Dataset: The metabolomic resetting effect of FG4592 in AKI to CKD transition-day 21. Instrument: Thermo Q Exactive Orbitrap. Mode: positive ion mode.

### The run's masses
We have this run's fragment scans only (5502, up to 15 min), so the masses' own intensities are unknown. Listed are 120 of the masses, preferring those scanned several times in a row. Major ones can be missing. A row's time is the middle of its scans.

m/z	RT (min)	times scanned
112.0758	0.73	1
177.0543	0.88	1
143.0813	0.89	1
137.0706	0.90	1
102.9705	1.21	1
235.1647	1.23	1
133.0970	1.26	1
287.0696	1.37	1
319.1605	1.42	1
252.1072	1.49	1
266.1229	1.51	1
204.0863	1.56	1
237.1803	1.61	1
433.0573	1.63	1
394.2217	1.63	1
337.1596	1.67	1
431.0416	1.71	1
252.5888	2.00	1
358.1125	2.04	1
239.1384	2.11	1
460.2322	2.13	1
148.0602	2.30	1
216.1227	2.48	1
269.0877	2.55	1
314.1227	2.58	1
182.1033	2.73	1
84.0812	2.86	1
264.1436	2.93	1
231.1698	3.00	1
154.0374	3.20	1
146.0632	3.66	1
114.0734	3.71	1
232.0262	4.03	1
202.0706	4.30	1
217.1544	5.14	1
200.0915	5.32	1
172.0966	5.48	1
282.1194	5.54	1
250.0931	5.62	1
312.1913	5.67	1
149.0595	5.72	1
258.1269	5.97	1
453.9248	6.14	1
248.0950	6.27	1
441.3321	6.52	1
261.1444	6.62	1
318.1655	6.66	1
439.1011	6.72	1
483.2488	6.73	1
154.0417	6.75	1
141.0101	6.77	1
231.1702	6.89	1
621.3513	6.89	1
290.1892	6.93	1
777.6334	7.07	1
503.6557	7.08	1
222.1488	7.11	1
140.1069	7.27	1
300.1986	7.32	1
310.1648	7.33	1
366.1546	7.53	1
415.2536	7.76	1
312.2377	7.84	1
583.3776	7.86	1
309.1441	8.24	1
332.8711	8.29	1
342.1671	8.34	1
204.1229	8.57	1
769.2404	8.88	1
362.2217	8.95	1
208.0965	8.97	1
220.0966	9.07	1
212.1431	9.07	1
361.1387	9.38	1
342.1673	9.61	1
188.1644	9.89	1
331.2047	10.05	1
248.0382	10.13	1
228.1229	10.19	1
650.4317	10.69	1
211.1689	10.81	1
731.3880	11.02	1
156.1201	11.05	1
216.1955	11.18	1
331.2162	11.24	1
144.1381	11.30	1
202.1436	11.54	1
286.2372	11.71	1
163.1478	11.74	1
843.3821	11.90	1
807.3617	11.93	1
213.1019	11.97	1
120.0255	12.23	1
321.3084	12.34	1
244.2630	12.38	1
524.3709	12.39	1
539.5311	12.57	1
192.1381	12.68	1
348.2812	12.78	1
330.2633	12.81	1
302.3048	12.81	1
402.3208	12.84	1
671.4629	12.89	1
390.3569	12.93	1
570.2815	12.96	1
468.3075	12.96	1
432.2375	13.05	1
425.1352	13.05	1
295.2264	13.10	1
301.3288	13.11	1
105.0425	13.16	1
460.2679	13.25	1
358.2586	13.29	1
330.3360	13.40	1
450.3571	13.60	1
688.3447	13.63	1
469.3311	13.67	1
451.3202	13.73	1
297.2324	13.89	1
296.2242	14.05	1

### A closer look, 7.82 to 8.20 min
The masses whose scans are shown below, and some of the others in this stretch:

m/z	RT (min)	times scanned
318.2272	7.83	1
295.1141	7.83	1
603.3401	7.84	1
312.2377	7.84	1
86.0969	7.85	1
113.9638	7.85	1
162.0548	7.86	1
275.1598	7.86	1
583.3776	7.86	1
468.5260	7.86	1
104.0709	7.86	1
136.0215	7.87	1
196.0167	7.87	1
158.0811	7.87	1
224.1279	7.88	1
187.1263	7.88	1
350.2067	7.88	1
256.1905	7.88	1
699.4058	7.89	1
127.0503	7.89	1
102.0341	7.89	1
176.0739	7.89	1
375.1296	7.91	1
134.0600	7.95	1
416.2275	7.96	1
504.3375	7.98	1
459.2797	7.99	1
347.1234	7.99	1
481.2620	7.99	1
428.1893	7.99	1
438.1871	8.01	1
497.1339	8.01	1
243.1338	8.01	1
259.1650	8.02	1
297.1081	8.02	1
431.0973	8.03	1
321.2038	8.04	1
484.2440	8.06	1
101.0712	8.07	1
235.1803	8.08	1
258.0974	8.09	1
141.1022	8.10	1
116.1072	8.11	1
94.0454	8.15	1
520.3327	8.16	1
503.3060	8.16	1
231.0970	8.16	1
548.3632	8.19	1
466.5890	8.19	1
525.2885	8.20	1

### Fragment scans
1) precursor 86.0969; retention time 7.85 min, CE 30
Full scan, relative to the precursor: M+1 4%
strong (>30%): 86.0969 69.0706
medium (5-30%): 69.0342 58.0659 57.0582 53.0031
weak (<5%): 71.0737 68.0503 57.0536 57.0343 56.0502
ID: Mass differences fit NH3 to 69.0706, C2H4 to 58.0659. Small ions: 69.0706 C5H9+, 56.0502 C3H6N+.

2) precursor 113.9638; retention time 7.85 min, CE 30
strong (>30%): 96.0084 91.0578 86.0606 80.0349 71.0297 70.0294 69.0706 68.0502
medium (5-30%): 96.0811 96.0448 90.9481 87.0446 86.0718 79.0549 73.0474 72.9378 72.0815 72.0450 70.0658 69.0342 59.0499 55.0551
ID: No confident match or formula. The spectrum may be mixed.

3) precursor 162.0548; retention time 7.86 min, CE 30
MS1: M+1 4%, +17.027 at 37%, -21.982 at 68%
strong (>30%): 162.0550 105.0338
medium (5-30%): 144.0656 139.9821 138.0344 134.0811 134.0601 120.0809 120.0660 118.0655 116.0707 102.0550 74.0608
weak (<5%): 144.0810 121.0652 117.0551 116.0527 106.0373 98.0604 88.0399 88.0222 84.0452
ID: Ion formula C9H8NO2+; adduct and structure open. This scan alone may not settle the call. Confidence 0.94.
Fragment ions: 162.0550: C9H8NO2+ (precursor) | 134.0601: C8H8NO+ | 118.0655: C8H8N+ | 105.0338: C7H5O+
Ranked candidates: 2-phenyloxazol-5(4H)-one, O=C1CN=C(c2ccccc2)O1 as [M+H]+: 8% | N-Methylphthalimide, CN1C(=O)c2ccccc2C1=O as [M+H]+: 3% | Hippuric acid, O=C(O)CNC(=O)c1ccccc1 as [M+H-H2O]+: 3% | other: 86%

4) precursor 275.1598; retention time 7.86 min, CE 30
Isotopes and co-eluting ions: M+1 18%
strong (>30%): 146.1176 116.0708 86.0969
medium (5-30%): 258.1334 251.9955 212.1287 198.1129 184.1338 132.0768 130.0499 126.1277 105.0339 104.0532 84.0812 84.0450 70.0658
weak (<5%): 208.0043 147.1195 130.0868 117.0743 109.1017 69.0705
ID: Likely formula C12H22N2O5 ([M+H]+, ion C12H23N2O5+). Confidence 0.84. Class: Carboxylic acids and derivatives.
Fragment ions: 258.1334: C12H20NO5+ | 212.1287: C11H18NO3+ | 198.1129: C10H16NO3+ | 184.1338: C10H18NO2+ | 146.1176: C7H16NO2+ | 130.0499: C5H8NO3+ | 126.1277: C8H16N+ | 116.0708: C5H10NO2+ | 105.0339: C7H5O+ | 86.0969: C5H12N+ | 84.0812: C5H10N+ | 84.0450: C4H6NO+ | 70.0658: C4H8N+

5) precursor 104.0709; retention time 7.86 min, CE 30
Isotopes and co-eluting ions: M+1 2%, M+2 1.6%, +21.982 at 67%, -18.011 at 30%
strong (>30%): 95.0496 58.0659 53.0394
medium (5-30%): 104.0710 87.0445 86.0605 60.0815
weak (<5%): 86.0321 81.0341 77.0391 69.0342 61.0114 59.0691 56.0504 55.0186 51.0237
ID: Best ion formula, uncertain: C4H10NO2+.

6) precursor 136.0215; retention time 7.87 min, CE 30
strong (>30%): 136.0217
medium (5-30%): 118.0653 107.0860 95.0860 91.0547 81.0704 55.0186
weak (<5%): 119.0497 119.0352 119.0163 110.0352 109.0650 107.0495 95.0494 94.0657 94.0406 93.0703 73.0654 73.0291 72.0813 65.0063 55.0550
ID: Not annotated. The spectrum may be mixed.

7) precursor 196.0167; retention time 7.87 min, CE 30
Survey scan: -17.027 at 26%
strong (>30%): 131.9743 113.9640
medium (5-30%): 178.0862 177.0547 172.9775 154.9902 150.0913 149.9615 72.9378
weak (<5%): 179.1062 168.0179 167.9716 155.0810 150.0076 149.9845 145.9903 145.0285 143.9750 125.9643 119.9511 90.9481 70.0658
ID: Likely inorganic or metal-containing ion. Confidence 0.80.

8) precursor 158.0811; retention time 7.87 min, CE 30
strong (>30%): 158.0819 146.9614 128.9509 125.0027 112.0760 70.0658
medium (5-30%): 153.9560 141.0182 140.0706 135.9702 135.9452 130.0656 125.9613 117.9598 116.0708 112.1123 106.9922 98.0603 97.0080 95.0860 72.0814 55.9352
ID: [M+H]+ of C7H11NO3, probably N-acetylproline, CC(=O)N1CCCC1C(=O)O. The spectrum may be mixed.

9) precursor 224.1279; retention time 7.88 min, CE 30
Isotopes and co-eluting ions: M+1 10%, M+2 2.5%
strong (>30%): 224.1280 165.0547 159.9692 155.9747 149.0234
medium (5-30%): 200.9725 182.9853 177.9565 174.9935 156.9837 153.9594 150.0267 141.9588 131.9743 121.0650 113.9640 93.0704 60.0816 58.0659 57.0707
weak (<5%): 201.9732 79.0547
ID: Best ion formula, uncertain: C12H18NO3+. Much of the strong signal is not assigned to this ion.

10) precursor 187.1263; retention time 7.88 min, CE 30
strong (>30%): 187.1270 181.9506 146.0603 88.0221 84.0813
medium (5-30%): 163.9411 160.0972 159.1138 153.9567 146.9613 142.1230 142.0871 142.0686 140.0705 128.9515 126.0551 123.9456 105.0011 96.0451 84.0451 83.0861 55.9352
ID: Best ion formula, uncertain: C9H19N2S+. The call may need more than this one scan. The spectrum may be mixed.

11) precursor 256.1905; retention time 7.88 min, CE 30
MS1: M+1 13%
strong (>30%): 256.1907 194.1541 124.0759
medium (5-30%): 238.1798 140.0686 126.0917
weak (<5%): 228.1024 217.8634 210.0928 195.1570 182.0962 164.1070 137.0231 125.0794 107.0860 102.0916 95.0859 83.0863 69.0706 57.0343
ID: Best ion formula, uncertain: C14H26NO3+. Confidence 0.84.
Fragment ions: 256.1907: C14H26NO3+ (precursor) | 238.1798: C14H24NO2+ | 194.1541: C12H20NO+ | 126.0917: C7H12NO+ | 124.0759: C7H10NO+ | 102.0916: C5H12NO+

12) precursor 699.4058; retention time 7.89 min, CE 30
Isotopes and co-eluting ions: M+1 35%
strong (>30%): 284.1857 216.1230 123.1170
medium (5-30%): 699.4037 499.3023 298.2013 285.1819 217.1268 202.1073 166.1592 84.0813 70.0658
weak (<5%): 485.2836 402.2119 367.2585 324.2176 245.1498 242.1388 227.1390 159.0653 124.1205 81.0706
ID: Small ions: 166.1592 C11H20N+, 123.1170 C9H15+, 84.0813 C5H10N+, 70.0658 C4H8N+. Often a marker: 84.0813 (lysine or pipecolate immonium); isomers are possible. Formula candidates: C35H59N2O12+ 0.26.

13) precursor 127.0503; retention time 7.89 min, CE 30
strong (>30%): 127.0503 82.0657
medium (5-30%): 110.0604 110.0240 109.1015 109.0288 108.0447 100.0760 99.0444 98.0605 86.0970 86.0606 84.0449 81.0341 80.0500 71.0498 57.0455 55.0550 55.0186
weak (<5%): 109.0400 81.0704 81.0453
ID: Likely formula C5H6N2O2 ([M+H]+, ion C5H7N2O2+). The spectrum may be mixed.

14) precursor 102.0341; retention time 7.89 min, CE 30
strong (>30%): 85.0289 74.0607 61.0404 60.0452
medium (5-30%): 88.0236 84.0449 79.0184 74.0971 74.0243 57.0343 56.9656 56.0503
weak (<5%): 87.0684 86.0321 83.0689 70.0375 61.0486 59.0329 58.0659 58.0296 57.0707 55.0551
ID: No confident match or formula. The spectrum may be mixed.

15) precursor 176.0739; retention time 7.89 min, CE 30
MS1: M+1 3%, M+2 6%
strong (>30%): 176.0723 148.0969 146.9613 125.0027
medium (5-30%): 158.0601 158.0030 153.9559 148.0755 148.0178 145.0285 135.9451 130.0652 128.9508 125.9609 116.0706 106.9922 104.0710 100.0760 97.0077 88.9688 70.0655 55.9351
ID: Small ions: 116.0706 C5H10NO2+, 104.0710 C4H10NO2+, 100.0760 C5H10NO+, 70.0655 C4H8N+.

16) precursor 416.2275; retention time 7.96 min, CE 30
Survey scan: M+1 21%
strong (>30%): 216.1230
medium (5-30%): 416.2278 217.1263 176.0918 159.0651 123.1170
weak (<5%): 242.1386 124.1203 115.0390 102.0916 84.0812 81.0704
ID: Best ion formula, uncertain: C20H34NO8+. Confidence 0.81.
Fragment ions: 416.2278: C20H34NO8+ (precursor) | 242.1386: C12H20NO4+ | 216.1230: C10H18NO4+ | 176.0918: C7H14NO4+ | 159.0651: C7H11O4+ | 123.1170: C9H15+

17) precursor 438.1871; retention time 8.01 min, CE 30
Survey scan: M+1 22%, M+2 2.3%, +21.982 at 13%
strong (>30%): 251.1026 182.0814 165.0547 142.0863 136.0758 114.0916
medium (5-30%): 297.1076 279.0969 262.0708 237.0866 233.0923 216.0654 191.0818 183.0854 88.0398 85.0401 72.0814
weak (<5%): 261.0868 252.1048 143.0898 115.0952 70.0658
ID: Likely formula C20H27N3O8 ([M+H]+, ion C20H28N3O8+). Confidence 0.95.
Fragment ions: 297.1076: C13H17N2O6+ | 279.0969: C13H15N2O5+ | 262.0708: C13H12NO5+ | 261.0868: C13H13N2O4+ | 251.1026: C12H15N2O4+ | 237.0866: C11H13N2O4+ | 233.0923: C12H13N2O3+ | 216.0654: C12H10NO3+ | 191.0818: C10H11N2O2+ | 182.0814: C9H12NO3+ | 165.0547: C9H9O3+ | 142.0863: C7H12NO2+ | 136.0758: C8H10NO+ | 114.0916: C6H12NO+ | 88.0398: C3H6NO2+ | 85.0401: C3H5N2O+ | 72.0814: C4H10N+
Ranked candidates for C20H27N3O8 [M+H]+: CC(=O)NC(C(=O)NC(CC(=O)O)C(=O)NC(Cc1ccc(O)cc1)C(=O)O)C(C)C (in silico): 22% | other: 78%

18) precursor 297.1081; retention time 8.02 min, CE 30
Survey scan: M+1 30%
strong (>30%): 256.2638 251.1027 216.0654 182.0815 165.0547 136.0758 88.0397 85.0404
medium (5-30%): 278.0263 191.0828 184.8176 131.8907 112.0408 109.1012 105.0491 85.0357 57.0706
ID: Ion formula C13H17N2O6+; adduct and structure open. Confidence 1.00.
Fragment ions: 251.1027: C12H15N2O4+ | 216.0654: C12H10NO3+ | 182.0815: C9H12NO3+ | 165.0547: C9H9O3+ | 136.0758: C8H10NO+ | 109.1012: C8H13+ | 88.0397: C3H6NO2+ | 85.0404: C3H5N2O+ | 57.0706: C4H9+

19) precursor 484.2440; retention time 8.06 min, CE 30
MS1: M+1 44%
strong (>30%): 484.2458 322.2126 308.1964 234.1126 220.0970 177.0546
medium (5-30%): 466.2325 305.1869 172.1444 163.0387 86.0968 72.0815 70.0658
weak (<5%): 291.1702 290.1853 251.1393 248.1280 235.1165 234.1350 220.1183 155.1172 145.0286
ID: Ion formula C26H34N3O6+; adduct and structure open. Confidence 1.00.
Fragment ions: 484.2458: C26H34N3O6+ (precursor) | 322.2126: C17H28N3O3+ | 308.1964: C16H26N3O3+ | 305.1869: C17H25N2O3+ | 291.1702: C16H23N2O3+ | 248.1280: C14H18NO3+ | 234.1126: C13H16NO3+ | 220.0970: C12H14NO3+ | 177.0546: C10H9O3+ | 172.1444: C8H18N3O+ | 163.0387: C9H7O3+ | 86.0968: C5H12N+ | 72.0815: C4H10N+ | 70.0658: C4H8N+

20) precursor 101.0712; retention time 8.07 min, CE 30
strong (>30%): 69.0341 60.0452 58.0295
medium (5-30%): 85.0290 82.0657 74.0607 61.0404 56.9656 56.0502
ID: Ion formula C4H9N2O+; adduct and structure open. Confidence 0.99.
Fragment ions: 74.0607: C3H8NO+ | 60.0452: C2H6NO+ | 58.0295: C2H4NO+ | 56.0502: C3H6N+

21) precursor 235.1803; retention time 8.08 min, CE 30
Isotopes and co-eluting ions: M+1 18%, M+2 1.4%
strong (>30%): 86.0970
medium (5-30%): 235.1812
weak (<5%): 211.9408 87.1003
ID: Likely formula C14H22N2O ([M+H]+, ion C14H23N2O+). Confidence 0.96.
Fragment ions: 235.1812: C14H23N2O+ (precursor) | 86.0970: C5H12N+

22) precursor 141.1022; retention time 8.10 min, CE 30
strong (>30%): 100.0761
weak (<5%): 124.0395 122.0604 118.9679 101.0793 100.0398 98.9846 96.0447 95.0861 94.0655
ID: Ion formula C7H13N2O+; adduct and structure open. Confidence 1.00.
Fragment ions: 100.0761: C5H10NO+

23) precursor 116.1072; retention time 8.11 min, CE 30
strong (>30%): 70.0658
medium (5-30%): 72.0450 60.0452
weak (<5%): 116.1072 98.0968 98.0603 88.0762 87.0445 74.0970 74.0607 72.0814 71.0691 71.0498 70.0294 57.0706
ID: Ion formula C6H14NO+; adduct and structure open. Confidence 0.99.
Fragment ions: 116.1072: C6H14NO+ (precursor) | 72.0450: C3H6NO+ | 70.0658: C4H8N+ | 60.0452: C2H6NO+

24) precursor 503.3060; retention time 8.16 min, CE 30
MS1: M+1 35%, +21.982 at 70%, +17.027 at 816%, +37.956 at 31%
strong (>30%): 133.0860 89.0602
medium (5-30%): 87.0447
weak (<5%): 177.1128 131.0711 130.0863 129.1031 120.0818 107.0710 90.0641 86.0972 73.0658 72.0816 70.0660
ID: undecaethylene glycol, C22H46O12, [M+H]+, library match (level 2). SMILES OCCOCCOCCOCCOCCOCCOCCOCCOCCOCCOCCO A positional isomer or stereoisomer could give the same spectrum.
Fragment ions: 177.1128: C8H17O4+ from *CCOCCOCCOCCO | 133.0860: C6H13O3+ from *CCOCCOCCO | 131.0711: C6H11O3+ | 107.0710: C4H11O3+ from *OCCOCCO | 89.0602: C4H9O2+ from *CCOCCO | 87.0447: C4H7O2+

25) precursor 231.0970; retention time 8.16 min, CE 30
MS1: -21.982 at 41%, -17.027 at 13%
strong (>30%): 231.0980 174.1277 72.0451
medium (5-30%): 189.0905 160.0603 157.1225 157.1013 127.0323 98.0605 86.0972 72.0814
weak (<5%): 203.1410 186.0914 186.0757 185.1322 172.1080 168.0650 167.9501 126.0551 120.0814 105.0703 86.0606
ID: Ion formula C9H15N2O5+; adduct and structure open. Another ion of the same compound would help confirm this. Confidence 0.93.
Fragment ions: 231.0980: C9H15N2O5+ (precursor) | 186.0757: C8H12NO4+ | 168.0650: C8H10NO3+ | 160.0603: C6H10NO4+ | 126.0551: C6H8NO2+ | 120.0814: C8H10N+ | 105.0703: C8H9+ | 98.0605: C5H8NO+ | 86.0972: C5H12N+ | 86.0606: C4H8NO+ | 72.0814: C4H10N+ | 72.0451: C3H6NO+

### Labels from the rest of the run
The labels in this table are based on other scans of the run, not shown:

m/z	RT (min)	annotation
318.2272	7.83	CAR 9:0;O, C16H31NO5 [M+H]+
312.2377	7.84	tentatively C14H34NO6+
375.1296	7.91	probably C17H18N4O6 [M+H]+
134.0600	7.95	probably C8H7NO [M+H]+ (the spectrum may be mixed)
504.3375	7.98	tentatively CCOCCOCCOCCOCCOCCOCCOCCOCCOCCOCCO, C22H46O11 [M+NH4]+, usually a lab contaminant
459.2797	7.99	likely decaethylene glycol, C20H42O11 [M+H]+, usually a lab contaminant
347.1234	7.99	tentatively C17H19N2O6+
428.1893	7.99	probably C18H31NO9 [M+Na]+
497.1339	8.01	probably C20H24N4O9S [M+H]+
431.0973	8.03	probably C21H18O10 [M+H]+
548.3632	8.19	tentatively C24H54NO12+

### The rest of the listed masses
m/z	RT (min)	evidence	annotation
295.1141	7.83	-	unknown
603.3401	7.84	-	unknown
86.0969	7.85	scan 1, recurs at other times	unknown (perhaps background, or a peak's tail)
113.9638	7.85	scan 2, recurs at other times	unknown (perhaps background, or a peak's tail)
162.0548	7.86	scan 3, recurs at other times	probably C9H8NO2+ (perhaps background, or a peak's tail)
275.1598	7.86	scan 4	probably C12H22N2O5 [M+H]+
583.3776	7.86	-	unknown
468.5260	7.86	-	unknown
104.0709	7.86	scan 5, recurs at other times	tentatively C4H10NO2+ (perhaps background, or a peak's tail)
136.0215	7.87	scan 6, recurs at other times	unknown (perhaps background, or a peak's tail)
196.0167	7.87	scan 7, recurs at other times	probably an inorganic or metal-containing ion (perhaps background, or a peak's tail)
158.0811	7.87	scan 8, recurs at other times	likely N-acetylproline, C7H11NO3 [M+H]+ (the spectrum may be mixed) (perhaps background, or a peak's tail)
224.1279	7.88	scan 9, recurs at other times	tentatively C12H18NO3+ (the spectrum may be mixed) (perhaps background, or a peak's tail)
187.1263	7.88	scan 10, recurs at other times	tentatively C9H19N2S+ (the spectrum may be mixed) (perhaps background, or a peak's tail)
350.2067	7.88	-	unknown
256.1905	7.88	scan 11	tentatively C14H26NO3+
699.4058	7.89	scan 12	unknown
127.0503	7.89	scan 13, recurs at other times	probably C5H6N2O2 [M+H]+ (the spectrum may be mixed) (perhaps background, or a peak's tail)
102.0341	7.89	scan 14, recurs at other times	unknown (perhaps background, or a peak's tail)
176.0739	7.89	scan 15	unknown
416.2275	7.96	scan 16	tentatively C20H34NO8+
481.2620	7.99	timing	probably [M+Na]+ of the molecule that gives 459.2797 (likely decaethylene glycol), usually a lab contaminant
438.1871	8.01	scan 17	probably C20H27N3O8 [M+H]+
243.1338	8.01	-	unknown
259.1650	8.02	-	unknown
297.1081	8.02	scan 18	C13H17N2O6+
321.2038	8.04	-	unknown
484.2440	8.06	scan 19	C26H34N3O6+
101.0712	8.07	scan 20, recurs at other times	C4H9N2O+ (perhaps background, or a peak's tail)
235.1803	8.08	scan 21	probably C14H22N2O [M+H]+
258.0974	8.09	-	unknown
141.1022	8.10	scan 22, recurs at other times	C7H13N2O+ (perhaps background, or a peak's tail)
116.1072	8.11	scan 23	C6H14NO+
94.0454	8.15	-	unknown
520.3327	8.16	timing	probably [M+NH4]+ of the molecule that gives 503.3060 (putatively undecaethylene glycol), usually a lab contaminant
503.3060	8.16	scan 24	putatively undecaethylene glycol, C22H46O12 [M+H]+, usually a lab contaminant
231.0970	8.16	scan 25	probably C9H15N2O5+
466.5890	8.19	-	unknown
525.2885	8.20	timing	probably [M+Na]+ of the molecule that gives 503.3060 (putatively undecaethylene glycol), usually a lab contaminant

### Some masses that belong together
- At 7.99 min, 2 masses probably come from one molecule, likely decaethylene glycol (C20H42O11), usually a lab contaminant: 459.2797 [M+H]+ and 481.2620 [M+Na]+.
- At 8.16 min, 3 masses probably come from one molecule, putatively undecaethylene glycol (C22H46O12), usually a lab contaminant: 503.3060 [M+H]+, 525.2885 [M+Na]+ and 520.3327 [M+NH4]+.